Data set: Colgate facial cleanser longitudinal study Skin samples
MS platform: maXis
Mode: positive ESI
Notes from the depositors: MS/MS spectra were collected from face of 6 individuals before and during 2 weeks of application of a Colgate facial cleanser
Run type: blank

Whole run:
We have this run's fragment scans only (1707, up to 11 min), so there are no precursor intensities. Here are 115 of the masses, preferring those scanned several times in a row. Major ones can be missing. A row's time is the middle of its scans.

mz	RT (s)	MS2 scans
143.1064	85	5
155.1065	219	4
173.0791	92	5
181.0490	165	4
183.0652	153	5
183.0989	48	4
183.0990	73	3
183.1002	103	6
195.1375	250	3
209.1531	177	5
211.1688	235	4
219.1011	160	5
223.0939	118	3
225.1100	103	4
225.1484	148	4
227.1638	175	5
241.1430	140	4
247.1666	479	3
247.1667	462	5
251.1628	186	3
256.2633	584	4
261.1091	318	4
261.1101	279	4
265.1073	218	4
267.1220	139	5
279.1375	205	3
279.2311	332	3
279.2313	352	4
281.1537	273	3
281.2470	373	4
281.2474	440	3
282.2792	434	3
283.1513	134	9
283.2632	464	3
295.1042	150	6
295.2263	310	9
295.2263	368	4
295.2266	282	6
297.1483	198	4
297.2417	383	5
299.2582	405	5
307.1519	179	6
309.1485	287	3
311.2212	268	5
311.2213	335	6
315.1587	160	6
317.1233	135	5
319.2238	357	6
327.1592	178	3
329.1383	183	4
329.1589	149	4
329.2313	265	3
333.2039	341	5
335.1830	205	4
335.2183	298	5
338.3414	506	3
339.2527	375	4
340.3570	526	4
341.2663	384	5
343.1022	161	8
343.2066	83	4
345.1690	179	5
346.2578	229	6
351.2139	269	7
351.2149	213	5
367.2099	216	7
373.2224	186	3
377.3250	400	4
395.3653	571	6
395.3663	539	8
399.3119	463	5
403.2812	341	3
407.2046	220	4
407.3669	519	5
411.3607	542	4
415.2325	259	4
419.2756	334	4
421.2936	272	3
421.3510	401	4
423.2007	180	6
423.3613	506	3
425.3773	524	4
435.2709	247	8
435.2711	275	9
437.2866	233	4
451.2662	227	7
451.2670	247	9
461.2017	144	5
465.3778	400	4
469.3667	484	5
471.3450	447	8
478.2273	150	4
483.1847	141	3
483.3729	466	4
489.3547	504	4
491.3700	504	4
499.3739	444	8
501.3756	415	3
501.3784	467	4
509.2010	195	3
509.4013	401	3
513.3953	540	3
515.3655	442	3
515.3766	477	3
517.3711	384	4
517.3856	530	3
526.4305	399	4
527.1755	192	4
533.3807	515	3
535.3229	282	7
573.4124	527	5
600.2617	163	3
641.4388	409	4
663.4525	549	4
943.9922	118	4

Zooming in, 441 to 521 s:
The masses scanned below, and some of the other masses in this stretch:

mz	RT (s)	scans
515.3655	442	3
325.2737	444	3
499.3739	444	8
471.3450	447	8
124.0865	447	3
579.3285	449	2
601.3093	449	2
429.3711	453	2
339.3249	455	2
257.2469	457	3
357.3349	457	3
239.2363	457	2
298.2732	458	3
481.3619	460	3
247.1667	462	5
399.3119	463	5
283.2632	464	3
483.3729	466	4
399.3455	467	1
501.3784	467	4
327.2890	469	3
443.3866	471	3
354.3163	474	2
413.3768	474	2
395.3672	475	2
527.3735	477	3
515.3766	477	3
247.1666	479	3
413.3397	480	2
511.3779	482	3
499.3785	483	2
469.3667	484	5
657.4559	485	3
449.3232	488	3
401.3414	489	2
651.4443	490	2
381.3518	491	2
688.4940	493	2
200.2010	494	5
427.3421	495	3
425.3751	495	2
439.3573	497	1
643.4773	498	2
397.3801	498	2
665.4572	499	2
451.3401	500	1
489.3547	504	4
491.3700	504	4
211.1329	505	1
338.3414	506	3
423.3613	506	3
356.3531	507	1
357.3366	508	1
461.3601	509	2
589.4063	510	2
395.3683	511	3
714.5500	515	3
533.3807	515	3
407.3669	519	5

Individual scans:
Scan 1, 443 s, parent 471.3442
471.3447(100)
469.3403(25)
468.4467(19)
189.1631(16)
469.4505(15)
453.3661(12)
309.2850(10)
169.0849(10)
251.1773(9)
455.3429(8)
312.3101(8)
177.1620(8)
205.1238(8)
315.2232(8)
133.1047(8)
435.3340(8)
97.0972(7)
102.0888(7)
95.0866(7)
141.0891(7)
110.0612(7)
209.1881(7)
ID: Ion formula C30H47O4+; adduct and structure open. This scan alone may not settle the call.

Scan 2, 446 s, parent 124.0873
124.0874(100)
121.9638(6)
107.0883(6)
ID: Ion formula probably C6H10N3+. This scan alone may not settle the call.

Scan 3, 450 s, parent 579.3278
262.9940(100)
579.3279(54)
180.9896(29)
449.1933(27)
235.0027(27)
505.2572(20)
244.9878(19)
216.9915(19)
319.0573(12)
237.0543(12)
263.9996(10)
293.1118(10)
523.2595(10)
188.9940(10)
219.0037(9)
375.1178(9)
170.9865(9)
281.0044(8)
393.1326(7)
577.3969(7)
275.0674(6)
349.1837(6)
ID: Ion formula probably C28H52O10P+.
Peaks:
- 579.3279 = precursor
- 505.2572 = C24H42O9P+
- 449.1933 = C20H34O9P+
- 393.1326 = C16H26O9P+
- 281.0044 = C8H10O9P+
- 275.0674 = C11H16O6P+
- 262.9940 = C8H8O8P+
- 237.0543 = C15H9O3+
- 219.0037 = C7H8O6P+
- 188.9940 = C6H6O5P+
- 180.9896 = C4H6O6P+

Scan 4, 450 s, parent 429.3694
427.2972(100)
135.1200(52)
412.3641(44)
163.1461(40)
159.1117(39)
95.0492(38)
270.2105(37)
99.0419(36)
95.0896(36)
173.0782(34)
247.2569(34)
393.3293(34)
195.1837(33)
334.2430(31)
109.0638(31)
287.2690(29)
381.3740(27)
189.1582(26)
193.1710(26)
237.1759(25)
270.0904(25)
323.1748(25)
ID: Ion formula probably C29H49O2+. This scan alone may not settle the call. Some main peaks are unassigned, so the spectrum may be mixed.

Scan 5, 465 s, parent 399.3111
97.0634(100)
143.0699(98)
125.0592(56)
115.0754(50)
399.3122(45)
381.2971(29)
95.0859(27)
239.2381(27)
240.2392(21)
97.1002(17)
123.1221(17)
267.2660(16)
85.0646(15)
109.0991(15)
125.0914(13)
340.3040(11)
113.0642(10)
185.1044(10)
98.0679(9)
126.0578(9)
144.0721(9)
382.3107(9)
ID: C23H43O5+; most likely C23H42O5 as [M+H]+. No structure assigned.
Peaks:
- 399.3122 = precursor
- 381.2971 = C23H41O4+
- 267.2660 = C18H35O+
- 239.2381 = C16H31O+
- 143.0699 = C7H11O3+
- 125.0592 = C7H9O2+
- 115.0754 = C6H11O2+
- 97.1002 = C7H13+
- 97.0634 = C6H9O+
- 95.0859 = C7H11+
- 85.0646 = C5H9O+

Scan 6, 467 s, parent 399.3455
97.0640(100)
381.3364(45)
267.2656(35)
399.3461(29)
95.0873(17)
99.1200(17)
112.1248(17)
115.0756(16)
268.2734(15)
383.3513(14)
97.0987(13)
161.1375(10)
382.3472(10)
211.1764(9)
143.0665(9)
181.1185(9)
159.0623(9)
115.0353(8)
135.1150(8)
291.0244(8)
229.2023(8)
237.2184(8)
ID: Ion formula C24H47O4+; adduct and structure open. Likely class: Fatty Acyls.
Peaks:
- 399.3461 = precursor
- 381.3364 = C24H45O3+
- 267.2656 = C18H35O+
- 115.0756 = C6H11O2+
- 97.0640 = C6H9O+

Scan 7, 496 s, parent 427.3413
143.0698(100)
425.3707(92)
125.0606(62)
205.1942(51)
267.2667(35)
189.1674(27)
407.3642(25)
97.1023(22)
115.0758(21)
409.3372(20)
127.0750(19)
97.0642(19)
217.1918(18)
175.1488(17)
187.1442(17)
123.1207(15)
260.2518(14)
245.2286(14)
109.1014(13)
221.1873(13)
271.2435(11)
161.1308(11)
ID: By mass alone: 125.0606 C7H9O2+, 109.1014 C8H13+, 97.1023 C7H13+. No formula scored well. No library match.

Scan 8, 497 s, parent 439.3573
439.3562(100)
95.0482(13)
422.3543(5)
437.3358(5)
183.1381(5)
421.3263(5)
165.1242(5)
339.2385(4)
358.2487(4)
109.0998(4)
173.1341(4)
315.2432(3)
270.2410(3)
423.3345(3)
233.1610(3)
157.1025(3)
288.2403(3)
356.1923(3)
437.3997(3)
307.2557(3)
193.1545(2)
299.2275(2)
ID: Ion formula probably C30H47O2+.

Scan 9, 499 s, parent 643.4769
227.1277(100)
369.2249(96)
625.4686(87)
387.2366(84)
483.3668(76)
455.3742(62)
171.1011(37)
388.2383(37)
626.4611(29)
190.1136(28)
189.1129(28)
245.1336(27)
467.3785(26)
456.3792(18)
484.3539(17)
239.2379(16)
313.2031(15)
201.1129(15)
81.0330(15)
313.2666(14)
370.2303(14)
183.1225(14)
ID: Ion formula probably C36H67O9+.
Peaks:
- 625.4686 = C36H65O8+
- 483.3668 = C28H51O6+
- 455.3742 = C27H51O5+
- 387.2366 = C20H35O7+
- 369.2249 = C20H33O6+
- 245.1336 = C19H17+
- 239.2379 = C16H31O+
- 227.1277 = C12H19O4+
- 201.1129 = C10H17O4+
- 189.1129 = C9H17O4+
- 171.1011 = C9H15O3+
- 81.0330 = C5H5O+

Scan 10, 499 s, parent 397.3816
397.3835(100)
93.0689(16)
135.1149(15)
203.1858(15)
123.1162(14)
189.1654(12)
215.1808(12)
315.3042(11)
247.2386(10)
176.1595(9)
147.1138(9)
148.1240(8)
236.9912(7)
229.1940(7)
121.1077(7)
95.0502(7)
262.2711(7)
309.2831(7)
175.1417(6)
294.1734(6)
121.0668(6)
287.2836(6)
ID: Ion formula C29H49+; adduct and structure open. This scan alone may not settle the call.

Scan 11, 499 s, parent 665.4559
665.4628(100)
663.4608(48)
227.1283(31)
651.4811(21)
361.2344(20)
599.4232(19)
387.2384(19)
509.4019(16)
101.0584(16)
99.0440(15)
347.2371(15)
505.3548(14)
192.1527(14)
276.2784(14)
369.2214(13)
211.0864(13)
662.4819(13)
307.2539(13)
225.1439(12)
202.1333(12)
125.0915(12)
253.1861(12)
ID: Ion formula C36H66NaO9+; adduct and structure open. Another ion of the same compound would help confirm this.

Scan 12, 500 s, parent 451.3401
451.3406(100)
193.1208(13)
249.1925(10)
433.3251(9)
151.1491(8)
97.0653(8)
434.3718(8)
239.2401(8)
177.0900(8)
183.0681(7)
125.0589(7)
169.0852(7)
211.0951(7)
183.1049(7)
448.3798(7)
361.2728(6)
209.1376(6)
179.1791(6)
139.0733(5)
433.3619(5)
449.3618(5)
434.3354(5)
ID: Ion formula probably C27H47O5+.

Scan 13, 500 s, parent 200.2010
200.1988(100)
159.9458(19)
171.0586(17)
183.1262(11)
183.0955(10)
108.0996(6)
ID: Ion formula C12H26NO+; adduct and structure open. This scan alone may not settle the call.

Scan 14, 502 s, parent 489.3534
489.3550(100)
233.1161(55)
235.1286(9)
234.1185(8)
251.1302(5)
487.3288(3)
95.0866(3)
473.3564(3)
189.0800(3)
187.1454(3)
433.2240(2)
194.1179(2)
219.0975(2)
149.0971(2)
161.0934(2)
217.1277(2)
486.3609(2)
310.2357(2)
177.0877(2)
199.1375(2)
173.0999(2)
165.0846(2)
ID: C28H50NaO5+; most likely C28H50O5 as [M+Na]+. No structure assigned.
Peaks:
- 489.3550 = precursor
- 235.1286 = C12H20NaO3+
- 219.0975 = C11H16NaO3+
- 161.0934 = C9H14NaO+
- 149.0971 = C10H13O+
- 95.0866 = C7H11+

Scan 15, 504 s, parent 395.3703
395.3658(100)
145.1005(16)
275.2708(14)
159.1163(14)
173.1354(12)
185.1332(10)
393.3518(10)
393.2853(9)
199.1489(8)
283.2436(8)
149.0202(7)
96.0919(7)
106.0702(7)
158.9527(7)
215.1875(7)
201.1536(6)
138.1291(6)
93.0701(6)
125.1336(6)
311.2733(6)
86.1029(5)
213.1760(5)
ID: By mass alone: 159.1163 C12H15+, 93.0701 C7H9+. No formula scored well. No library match.

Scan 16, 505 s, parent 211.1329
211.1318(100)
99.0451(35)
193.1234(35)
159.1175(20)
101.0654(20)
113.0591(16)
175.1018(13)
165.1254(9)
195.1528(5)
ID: Ion formula C12H19O3+; adduct and structure open.
Peaks:
- 211.1318 = precursor
- 193.1234 = C12H17O2+
- 113.0591 = C6H9O2+
- 99.0451 = C5H7O2+

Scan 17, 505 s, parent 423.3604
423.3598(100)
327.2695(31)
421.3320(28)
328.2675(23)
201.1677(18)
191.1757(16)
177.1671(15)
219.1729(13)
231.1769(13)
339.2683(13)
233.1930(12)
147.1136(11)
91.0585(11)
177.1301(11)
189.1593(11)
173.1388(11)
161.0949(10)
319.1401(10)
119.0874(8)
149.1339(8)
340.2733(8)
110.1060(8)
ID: Ion formula probably C30H47O+. This scan alone may not settle the call. Some main peaks are unassigned, so the spectrum may be mixed.

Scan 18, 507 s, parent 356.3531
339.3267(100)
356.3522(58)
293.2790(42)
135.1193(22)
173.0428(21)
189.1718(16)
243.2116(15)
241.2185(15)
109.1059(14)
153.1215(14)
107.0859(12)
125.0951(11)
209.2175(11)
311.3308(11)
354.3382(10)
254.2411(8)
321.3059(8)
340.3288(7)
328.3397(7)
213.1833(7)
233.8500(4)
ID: Ion formula probably C22H46NO2+.

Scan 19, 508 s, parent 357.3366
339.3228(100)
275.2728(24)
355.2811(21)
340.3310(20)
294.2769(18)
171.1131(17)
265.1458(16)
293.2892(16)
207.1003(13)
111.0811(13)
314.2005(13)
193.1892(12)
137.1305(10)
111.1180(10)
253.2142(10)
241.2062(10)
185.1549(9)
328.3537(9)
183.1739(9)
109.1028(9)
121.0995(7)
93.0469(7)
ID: Ion formula probably C22H45O3+.
Peaks:
- 339.3228 = C22H43O2+
- 275.2728 = C20H35+
- 183.1739 = C12H23O+
- 111.0811 = C7H11O+
Structure candidates for C22H44O3 [M+H]+, most likely first:
- 9-hydroxydocosanoic acid, CCCCCCCCCCCCCC(O)CCCCCCCC(=O)O: 30%
- 17-hydroxydocosanoic acid, CCCCCC(O)CCCCCCCCCCCCCCCC(=O)O: 5%
- something else: 65%

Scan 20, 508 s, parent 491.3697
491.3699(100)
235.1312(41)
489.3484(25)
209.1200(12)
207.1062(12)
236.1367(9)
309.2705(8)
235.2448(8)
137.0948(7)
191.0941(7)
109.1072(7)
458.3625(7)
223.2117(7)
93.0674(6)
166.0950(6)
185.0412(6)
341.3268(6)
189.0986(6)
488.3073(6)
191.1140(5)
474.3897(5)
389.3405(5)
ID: Ion formula probably C30H51O5+. This scan alone may not settle the call.

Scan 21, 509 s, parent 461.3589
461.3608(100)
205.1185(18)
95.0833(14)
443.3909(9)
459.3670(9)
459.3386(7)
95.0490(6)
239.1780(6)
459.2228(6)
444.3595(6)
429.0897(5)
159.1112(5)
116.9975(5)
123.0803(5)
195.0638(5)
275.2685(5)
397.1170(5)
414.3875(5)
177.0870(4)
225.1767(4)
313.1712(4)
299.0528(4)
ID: No formula scored well. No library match.

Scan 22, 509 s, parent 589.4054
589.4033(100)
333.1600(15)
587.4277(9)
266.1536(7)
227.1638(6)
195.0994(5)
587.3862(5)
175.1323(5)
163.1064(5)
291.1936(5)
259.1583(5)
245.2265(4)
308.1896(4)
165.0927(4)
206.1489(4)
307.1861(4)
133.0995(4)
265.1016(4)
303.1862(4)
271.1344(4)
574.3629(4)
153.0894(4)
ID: By mass alone: 163.1064 C6H15N2O3+. No formula scored well. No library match.

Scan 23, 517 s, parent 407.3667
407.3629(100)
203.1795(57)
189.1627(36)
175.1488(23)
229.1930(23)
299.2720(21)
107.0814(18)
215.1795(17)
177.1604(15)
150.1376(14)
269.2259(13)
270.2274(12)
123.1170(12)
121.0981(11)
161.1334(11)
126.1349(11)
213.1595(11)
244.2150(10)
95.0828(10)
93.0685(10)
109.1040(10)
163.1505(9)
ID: Ion formula C30H47+; adduct and structure open.
Peaks:
- 407.3629 = precursor
- 299.2720 = C22H35+
- 269.2259 = C20H29+
- 229.1930 = C17H25+
- 215.1795 = C16H23+
- 203.1795 = C15H23+
- 189.1627 = C14H21+
- 175.1488 = C13H19+
- 161.1334 = C12H17+
- 123.1170 = C9H15+
- 93.0685 = C7H9+

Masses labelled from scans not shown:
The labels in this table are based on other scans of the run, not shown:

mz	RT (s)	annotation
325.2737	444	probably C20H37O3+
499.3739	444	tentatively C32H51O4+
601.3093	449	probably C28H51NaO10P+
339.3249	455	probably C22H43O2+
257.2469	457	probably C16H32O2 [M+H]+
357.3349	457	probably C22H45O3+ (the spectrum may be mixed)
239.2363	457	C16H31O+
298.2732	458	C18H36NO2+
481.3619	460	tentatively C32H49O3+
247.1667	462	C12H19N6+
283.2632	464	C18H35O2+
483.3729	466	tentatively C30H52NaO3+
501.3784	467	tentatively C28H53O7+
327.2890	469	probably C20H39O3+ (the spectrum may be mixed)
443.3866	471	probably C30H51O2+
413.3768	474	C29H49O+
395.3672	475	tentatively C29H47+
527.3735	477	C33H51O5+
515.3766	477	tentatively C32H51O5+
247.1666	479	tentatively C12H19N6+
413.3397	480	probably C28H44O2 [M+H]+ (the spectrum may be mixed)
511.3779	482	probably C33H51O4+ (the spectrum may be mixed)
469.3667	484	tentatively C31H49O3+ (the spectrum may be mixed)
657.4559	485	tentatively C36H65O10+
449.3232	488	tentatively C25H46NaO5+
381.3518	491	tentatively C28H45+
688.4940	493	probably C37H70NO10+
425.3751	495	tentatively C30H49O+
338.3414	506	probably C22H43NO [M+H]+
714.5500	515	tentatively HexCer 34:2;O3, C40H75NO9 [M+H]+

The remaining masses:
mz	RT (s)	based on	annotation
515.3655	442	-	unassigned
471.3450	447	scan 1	probably C30H47O4+
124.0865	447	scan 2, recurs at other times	tentatively C6H10N3+ (perhaps background, or a peak's tail)
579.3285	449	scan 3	tentatively C28H52O10P+
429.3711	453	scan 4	tentatively C29H49O2+ (the spectrum may be mixed)
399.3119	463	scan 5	probably C23H42O5 [M+H]+
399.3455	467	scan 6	C24H47O4+
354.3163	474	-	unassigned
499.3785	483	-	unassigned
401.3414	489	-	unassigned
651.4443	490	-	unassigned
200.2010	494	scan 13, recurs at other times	probably C12H26NO+ (perhaps background, or a peak's tail)
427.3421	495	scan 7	unassigned
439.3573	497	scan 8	tentatively C30H47O2+
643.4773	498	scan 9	tentatively C36H67O9+
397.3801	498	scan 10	probably C29H49+
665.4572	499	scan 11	probably C36H66NaO9+
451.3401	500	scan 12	tentatively C27H47O5+
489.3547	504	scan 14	probably C28H50O5 [M+Na]+
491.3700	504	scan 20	tentatively C30H51O5+
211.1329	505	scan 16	C12H19O3+
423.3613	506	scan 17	tentatively C30H47O+ (the spectrum may be mixed)
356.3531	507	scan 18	tentatively C22H46NO2+
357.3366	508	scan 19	tentatively C22H45O3+
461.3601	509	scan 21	unassigned
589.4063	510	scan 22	unassigned
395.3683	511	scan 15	unassigned
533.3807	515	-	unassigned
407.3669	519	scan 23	C30H47+